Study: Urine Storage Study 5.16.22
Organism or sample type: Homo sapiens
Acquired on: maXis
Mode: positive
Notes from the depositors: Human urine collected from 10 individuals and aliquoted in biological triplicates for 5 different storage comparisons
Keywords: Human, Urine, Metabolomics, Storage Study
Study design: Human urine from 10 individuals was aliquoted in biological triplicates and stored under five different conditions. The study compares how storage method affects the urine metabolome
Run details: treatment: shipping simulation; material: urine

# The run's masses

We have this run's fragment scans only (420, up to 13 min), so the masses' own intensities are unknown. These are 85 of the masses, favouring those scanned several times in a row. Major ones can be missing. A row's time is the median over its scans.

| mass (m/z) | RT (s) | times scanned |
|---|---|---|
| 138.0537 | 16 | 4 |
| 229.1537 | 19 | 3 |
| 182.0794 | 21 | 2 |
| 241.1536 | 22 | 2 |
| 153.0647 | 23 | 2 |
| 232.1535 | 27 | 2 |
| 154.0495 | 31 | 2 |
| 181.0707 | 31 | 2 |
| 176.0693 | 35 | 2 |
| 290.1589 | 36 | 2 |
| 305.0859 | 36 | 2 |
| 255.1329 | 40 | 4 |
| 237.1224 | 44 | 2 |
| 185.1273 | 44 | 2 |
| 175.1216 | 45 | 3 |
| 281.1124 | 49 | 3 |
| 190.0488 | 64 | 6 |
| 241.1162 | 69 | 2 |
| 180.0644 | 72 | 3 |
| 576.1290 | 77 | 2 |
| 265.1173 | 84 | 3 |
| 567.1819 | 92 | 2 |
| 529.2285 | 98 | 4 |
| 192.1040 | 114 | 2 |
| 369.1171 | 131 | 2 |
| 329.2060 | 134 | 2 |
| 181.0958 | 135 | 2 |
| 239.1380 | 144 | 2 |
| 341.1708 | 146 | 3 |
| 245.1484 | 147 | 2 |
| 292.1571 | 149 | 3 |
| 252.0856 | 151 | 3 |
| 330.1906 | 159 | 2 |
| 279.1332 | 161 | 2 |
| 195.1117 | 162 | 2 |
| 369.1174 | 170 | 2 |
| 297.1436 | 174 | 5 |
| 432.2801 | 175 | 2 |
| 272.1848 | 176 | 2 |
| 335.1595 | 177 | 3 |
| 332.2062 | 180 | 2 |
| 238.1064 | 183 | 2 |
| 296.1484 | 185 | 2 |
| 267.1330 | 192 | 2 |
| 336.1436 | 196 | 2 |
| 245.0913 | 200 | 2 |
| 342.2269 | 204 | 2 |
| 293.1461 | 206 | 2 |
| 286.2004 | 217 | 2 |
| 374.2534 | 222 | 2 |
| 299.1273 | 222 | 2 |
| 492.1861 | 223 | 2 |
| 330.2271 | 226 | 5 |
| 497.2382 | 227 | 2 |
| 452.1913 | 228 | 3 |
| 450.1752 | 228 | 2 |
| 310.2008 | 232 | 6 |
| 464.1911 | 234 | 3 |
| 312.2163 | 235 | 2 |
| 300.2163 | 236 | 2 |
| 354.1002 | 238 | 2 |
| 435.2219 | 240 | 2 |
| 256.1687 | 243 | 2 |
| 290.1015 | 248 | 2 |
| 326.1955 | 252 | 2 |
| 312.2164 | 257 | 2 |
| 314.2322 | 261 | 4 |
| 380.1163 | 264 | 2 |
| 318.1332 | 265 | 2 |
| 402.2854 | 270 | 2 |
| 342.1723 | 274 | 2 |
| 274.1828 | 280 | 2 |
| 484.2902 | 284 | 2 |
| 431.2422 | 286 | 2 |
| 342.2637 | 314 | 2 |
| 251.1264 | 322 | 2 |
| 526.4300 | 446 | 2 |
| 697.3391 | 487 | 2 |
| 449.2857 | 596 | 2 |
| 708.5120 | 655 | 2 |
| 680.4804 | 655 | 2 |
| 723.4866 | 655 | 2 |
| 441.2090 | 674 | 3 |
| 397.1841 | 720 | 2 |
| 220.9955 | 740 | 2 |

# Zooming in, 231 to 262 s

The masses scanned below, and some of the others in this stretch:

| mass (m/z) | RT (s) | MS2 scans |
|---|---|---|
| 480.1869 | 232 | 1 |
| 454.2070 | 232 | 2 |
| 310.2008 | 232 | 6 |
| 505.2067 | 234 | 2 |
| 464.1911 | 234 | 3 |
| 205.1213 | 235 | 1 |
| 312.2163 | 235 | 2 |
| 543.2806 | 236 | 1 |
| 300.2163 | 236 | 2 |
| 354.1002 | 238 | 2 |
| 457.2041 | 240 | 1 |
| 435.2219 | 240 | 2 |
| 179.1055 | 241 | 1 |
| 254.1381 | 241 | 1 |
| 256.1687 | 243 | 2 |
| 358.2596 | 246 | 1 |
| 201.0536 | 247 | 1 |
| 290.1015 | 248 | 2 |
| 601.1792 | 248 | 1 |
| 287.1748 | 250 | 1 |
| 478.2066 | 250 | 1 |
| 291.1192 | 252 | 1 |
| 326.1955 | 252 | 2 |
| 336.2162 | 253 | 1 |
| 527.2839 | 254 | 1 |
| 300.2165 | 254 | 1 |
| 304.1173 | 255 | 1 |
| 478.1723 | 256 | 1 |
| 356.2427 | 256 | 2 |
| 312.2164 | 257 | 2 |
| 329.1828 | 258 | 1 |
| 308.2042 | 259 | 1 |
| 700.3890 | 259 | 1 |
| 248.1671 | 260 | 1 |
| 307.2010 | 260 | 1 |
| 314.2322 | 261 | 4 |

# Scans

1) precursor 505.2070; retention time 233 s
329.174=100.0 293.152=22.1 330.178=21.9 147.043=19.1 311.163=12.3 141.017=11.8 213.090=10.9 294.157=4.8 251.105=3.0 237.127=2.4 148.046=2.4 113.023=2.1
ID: Likely formula C26H32O10 ([M+H]+, ion C26H33O10+).

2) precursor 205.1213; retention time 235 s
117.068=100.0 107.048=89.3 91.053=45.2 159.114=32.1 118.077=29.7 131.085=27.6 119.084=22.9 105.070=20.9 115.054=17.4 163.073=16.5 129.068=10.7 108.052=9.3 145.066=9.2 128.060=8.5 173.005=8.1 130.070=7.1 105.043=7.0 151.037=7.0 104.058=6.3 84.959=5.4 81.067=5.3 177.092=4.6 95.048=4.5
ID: Ion formula C13H17O2+; adduct and structure open. Class: Phenylpropanoic acids.
Peak formulas, by exact mass: 91.053 C7H7+; 95.048 C6H7O+; 105.070 C8H9+; 107.048 C7H7O+ (C6H10O lost); 115.054 C9H7+ (C4H10O2 lost); 117.068 C9H9+ (C4H8O2 lost); 118.077 C9H10+•; 119.084 C9H11+ (C4H6O2 lost); 129.068 C10H9+ (C3H8O2 lost); 131.085 C10H11+ (C3H6O2 lost); 159.114 C12H15+ (CH2O2 lost); 163.073 C10H11O2+ (C3H6 lost)

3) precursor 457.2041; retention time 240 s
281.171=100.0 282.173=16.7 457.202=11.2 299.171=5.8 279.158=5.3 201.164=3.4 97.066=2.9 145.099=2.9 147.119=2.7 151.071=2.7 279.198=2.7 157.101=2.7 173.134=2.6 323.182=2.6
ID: Likely formula C20H34O10 ([M+Na]+, ion C20H34NaO10+). Another ion of the same compound would help confirm this.

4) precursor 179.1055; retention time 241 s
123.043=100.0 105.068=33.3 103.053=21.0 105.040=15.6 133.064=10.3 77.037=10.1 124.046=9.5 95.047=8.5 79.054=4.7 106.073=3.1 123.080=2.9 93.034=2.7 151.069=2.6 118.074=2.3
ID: Ion formula C11H15O2+; adduct and structure open.
Peak formulas, by exact mass: 77.037 C6H5+; 79.054 C6H7+; 95.047 C6H7O+ (C5H8O lost); 103.053 C8H7+ (C3H8O2 lost); 105.068 C8H9+ (C3H6O2 lost); 123.043 C7H7O2+ (C4H8 lost); 133.064 C9H9O+ (C2H6O lost)
Chance of each structure: 2-ethoxy-4-(1-hydroxypropyl)phenol, CCOc1cc(C(O)CC)ccc1O as [M+H-H2O]+ 0.13; 2-Ethoxy-5-(1-propenyl)phenol, CC=Cc1ccc(OCC)c(O)c1 as [M+H]+ 0.06; other 0.81

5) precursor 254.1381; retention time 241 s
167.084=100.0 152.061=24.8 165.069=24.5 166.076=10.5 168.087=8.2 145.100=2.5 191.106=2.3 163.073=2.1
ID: Ion formula C13H20NO4+; adduct and structure open.

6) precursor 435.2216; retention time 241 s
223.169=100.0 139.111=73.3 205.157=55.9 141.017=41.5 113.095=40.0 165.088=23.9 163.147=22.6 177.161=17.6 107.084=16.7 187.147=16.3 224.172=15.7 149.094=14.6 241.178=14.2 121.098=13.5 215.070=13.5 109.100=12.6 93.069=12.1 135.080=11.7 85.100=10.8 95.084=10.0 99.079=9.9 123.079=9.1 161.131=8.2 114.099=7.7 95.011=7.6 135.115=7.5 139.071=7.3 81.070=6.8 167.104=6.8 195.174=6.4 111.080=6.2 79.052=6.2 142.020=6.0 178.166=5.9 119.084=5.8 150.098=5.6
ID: Appears at about the same time as scan 3, and the two masses fit one molecule, C20H34O10, as [M+Na]+ there and [M+H]+ here. The ion is then C20H35O10+.
Peak formulas, by exact mass: 81.070 C6H9+; 85.100 C6H13+; 93.069 C7H9+; 95.084 C7H11+; 99.079 C6H11O+; 107.084 C8H11+; 109.100 C8H13+; 111.080 C7H11O+; 113.095 C7H13O+; 119.084 C9H11+; 123.079 C8H11O+; 135.080 C9H11O+; 135.115 C10H15+; 139.111 C9H15O+; 141.017 C6H5O4+; 149.094 C10H13O+; 161.131 C12H17+; 163.147 C12H19+; 165.088 C10H13O2+; 167.104 C10H15O2+; 177.161 C13H21+; 187.147 C14H19+; 195.174 C13H23O+; 205.157 C14H21O+; 223.169 C14H23O2+; 241.178 C14H25O3+

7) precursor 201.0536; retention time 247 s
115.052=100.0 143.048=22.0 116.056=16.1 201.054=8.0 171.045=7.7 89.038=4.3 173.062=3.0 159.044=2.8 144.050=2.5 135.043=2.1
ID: Ion formula C12H9O3+; adduct and structure open.
Peak formulas, by exact mass: 89.038 C7H5+; 115.052 C9H7+ (C3H2O3 lost); 143.048 C10H7O+ (C2H2O2 lost); 201.054 C12H9O3+ (precursor)

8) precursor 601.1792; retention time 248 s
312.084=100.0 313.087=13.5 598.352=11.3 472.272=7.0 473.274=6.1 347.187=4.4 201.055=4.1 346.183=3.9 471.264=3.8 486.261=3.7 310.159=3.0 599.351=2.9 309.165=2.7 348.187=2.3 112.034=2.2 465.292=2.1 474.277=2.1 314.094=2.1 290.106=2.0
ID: Likely formula C15H15NO5 ([2M+Na]+, ion C30H30N2NaO10+). Another ion of the same compound would help confirm this.
Peak formulas, by exact mass: 312.084 C17H14NO5+

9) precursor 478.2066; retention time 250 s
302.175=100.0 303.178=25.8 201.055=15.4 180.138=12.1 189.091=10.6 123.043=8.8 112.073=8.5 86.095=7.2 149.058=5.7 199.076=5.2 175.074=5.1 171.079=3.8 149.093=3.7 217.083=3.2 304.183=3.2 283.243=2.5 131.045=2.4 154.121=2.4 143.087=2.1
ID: Likely formula C24H31NO9 ([M+H]+, ion C24H32NO9+).

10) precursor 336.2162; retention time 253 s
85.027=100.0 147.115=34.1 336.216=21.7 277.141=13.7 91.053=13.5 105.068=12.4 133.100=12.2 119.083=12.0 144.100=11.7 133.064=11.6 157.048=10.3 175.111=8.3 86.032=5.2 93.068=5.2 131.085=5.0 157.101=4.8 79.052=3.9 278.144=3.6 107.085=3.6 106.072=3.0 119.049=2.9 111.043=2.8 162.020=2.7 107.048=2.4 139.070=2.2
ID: Tentatively the lipid CAR 12:4 (C19H29NO4, [M+H]+).
Peak formulas, by exact mass: 85.027 C4H5O2+; 91.053 C7H7+; 93.068 C7H9+; 105.068 C8H9+; 119.083 C9H11+; 131.085 C10H11+; 133.064 C9H9O+; 133.100 C10H13+; 144.100 C7H14NO2+; 147.115 C11H15+; 157.048 C7H9O4+; 157.101 C12H13+; 175.111 C12H15O+; 277.141 C16H21O4+ (C3H9N lost); 336.216 C19H30NO4+ (precursor)

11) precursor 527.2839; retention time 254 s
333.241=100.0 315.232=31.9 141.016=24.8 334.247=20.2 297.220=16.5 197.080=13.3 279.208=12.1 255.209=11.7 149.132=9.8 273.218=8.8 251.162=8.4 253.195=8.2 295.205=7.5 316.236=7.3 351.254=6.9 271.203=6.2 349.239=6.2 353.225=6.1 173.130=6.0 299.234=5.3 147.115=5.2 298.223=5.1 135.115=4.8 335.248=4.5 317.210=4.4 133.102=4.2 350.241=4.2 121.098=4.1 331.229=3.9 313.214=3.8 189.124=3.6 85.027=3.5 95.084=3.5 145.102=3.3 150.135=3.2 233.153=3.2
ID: Likely formula C27H42O10 ([M+H]+, ion C27H43O10+). Class: Steroids and steroid derivatives.
Peak formulas, by exact mass: 135.115 C10H15+; 141.016 C6H5O4+; 147.115 C11H15+; 173.130 C13H17+; 197.080 C10H13O4+; 251.162 C15H23O3+; 255.209 C19H27+; 271.203 C19H27O+; 273.218 C19H29O+; 279.208 C21H27+; 299.234 C21H31O+; 317.210 C20H29O3+; 333.241 C21H33O3+
Chance of each structure for C27H42O10 [M+H]+: CC12CC(=O)C3C(CCC4CC(OC5OC(C(=O)O)C(O)C(O)C5O)CCC43C)C1CCC2C(O)CO 0.08; CC12CCC(O)CC1CCC1C2CCC2(C)C1CCC2(O)C(=O)COC1OC(C(=O)O)C(O)C(O)C1O 0.04; other 0.88

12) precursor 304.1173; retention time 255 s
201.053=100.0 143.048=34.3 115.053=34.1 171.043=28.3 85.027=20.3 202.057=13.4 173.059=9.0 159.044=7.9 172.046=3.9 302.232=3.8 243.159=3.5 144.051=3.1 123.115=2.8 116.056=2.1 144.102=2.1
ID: Ion formula C16H18NO5+; adduct and structure open.
Peak formulas, by exact mass: 85.027 C4H5O2+; 115.053 C9H7+; 143.048 C10H7O+; 171.043 C11H7O2+; 201.053 C12H9O3+

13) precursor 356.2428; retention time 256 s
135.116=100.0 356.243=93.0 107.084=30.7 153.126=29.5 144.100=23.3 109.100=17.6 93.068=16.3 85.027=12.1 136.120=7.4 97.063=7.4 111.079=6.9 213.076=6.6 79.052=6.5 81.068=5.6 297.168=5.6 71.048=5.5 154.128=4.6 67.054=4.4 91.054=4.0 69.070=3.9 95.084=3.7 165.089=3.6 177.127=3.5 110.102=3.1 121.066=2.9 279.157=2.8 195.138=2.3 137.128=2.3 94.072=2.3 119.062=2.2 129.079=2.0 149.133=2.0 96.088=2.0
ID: Ranked ion formulas (unconfirmed): C19H34NO5+, score 0.72. Under C19H34NO5+: peaks explained: 297.168 C16H25O5+, 153.126 C10H17O+, 144.100 C7H14NO2+, 135.116 C10H15+, 111.079 C7H11O+, 109.100 C8H13+, 107.084 C8H11+, 97.063 C6H9O+, 93.068 C7H9+, 85.027 C4H5O2+, 81.068 C6H9+, 71.048 C4H7O+, 67.054 C5H7+.

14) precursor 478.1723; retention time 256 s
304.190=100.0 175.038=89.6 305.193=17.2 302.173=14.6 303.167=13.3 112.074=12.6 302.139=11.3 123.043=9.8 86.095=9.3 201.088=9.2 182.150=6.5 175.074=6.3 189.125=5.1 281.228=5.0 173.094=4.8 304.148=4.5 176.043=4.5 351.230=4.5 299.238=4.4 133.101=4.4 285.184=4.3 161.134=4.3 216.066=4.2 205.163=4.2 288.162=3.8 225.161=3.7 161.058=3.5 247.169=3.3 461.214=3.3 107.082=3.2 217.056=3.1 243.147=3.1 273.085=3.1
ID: Neutral losses: C6H8O6 to 302.139. Low-mass fragments fit 86.095 C5H12N+.

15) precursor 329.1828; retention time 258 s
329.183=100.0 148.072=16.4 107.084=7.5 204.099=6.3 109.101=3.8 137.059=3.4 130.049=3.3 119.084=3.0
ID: Low-mass fragments fit 130.049 C5H8NO3+, 119.084 C9H11+, 109.101 C8H13+, 107.084 C8H11+.

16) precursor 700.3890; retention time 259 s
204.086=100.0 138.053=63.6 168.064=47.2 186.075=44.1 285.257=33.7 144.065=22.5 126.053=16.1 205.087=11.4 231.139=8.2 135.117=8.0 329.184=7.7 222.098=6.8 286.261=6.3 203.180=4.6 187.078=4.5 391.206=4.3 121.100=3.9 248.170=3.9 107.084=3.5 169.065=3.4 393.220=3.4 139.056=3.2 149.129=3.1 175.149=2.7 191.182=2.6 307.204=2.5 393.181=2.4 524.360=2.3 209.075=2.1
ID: Likely formula C35H57NO13 ([M+H]+, ion C35H58NO13+). Class: Steroids and steroid derivatives.
Peak formulas, by exact mass: 126.053 C6H8NO2+; 138.053 C7H8NO2+; 144.065 C6H10NO3+; 168.064 C8H10NO3+; 186.075 C8H12NO4+; 204.086 C8H14NO5+; 285.257 C21H33+; 391.206 C22H31O6+

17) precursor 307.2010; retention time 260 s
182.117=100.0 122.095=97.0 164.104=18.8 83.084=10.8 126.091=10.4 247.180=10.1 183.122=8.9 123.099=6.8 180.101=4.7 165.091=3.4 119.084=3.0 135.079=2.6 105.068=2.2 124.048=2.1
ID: Ion formula probably C17H27N2O3+.
Peak formulas, by exact mass: 83.084 C6H11+; 122.095 C8H12N+; 126.091 C7H12NO+; 164.104 C10H14NO+; 180.101 C10H14NO2+; 182.117 C10H16NO2+; 247.180 C15H23N2O+ (C2H4O2 lost)

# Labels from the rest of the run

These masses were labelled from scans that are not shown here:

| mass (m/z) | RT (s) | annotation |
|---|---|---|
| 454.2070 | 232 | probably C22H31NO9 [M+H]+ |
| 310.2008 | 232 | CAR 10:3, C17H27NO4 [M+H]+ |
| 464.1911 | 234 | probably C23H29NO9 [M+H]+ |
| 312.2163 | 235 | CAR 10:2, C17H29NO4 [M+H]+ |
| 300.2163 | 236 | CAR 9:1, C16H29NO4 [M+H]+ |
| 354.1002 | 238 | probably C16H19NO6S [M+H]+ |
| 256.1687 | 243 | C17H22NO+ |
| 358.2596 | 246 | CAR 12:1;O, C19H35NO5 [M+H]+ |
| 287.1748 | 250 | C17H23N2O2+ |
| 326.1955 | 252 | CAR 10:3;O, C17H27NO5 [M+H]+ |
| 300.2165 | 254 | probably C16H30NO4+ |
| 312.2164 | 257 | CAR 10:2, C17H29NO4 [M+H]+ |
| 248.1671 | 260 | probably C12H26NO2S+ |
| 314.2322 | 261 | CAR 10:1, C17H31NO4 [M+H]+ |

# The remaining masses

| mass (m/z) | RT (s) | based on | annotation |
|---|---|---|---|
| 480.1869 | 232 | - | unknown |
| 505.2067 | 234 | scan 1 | probably C26H32O10 [M+H]+ |
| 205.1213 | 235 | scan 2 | C13H17O2+ |
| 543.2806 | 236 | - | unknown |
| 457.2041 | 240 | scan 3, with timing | probably [M+Na]+ of the molecule that gives 435.2219 (C20H34O10) |
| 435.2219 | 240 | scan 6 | probably C20H34O10 [M+H]+ |
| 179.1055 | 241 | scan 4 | C11H15O2+ |
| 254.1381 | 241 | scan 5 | probably C13H20NO4+ |
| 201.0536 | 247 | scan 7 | C12H9O3+ |
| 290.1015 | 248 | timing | probably [M+H]+ of the molecule that gives 601.1792 (C15H15NO5) |
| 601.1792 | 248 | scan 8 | probably C15H15NO5 [2M+Na]+ |
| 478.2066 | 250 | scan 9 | probably C24H31NO9 [M+H]+ |
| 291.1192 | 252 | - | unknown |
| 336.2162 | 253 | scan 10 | tentatively CAR 12:4, C19H29NO4 [M+H]+ |
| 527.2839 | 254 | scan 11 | probably C27H42O10 [M+H]+ |
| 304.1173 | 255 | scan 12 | C16H18NO5+ |
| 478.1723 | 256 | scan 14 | unknown |
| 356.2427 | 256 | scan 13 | unknown |
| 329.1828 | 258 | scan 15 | unknown |
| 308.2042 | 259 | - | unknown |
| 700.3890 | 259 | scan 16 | probably C35H57NO13 [M+H]+ |
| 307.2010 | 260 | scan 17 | tentatively C17H27N2O3+ |

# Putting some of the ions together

- At 240 s, 2 masses probably come from one molecule, C20H34O10: 435.2219 [M+H]+ and 457.2041 [M+Na]+.
- At 248 s, 2 masses probably come from one molecule, C15H15NO5: 601.1792 [2M+Na]+ and 290.1015 [M+H]+.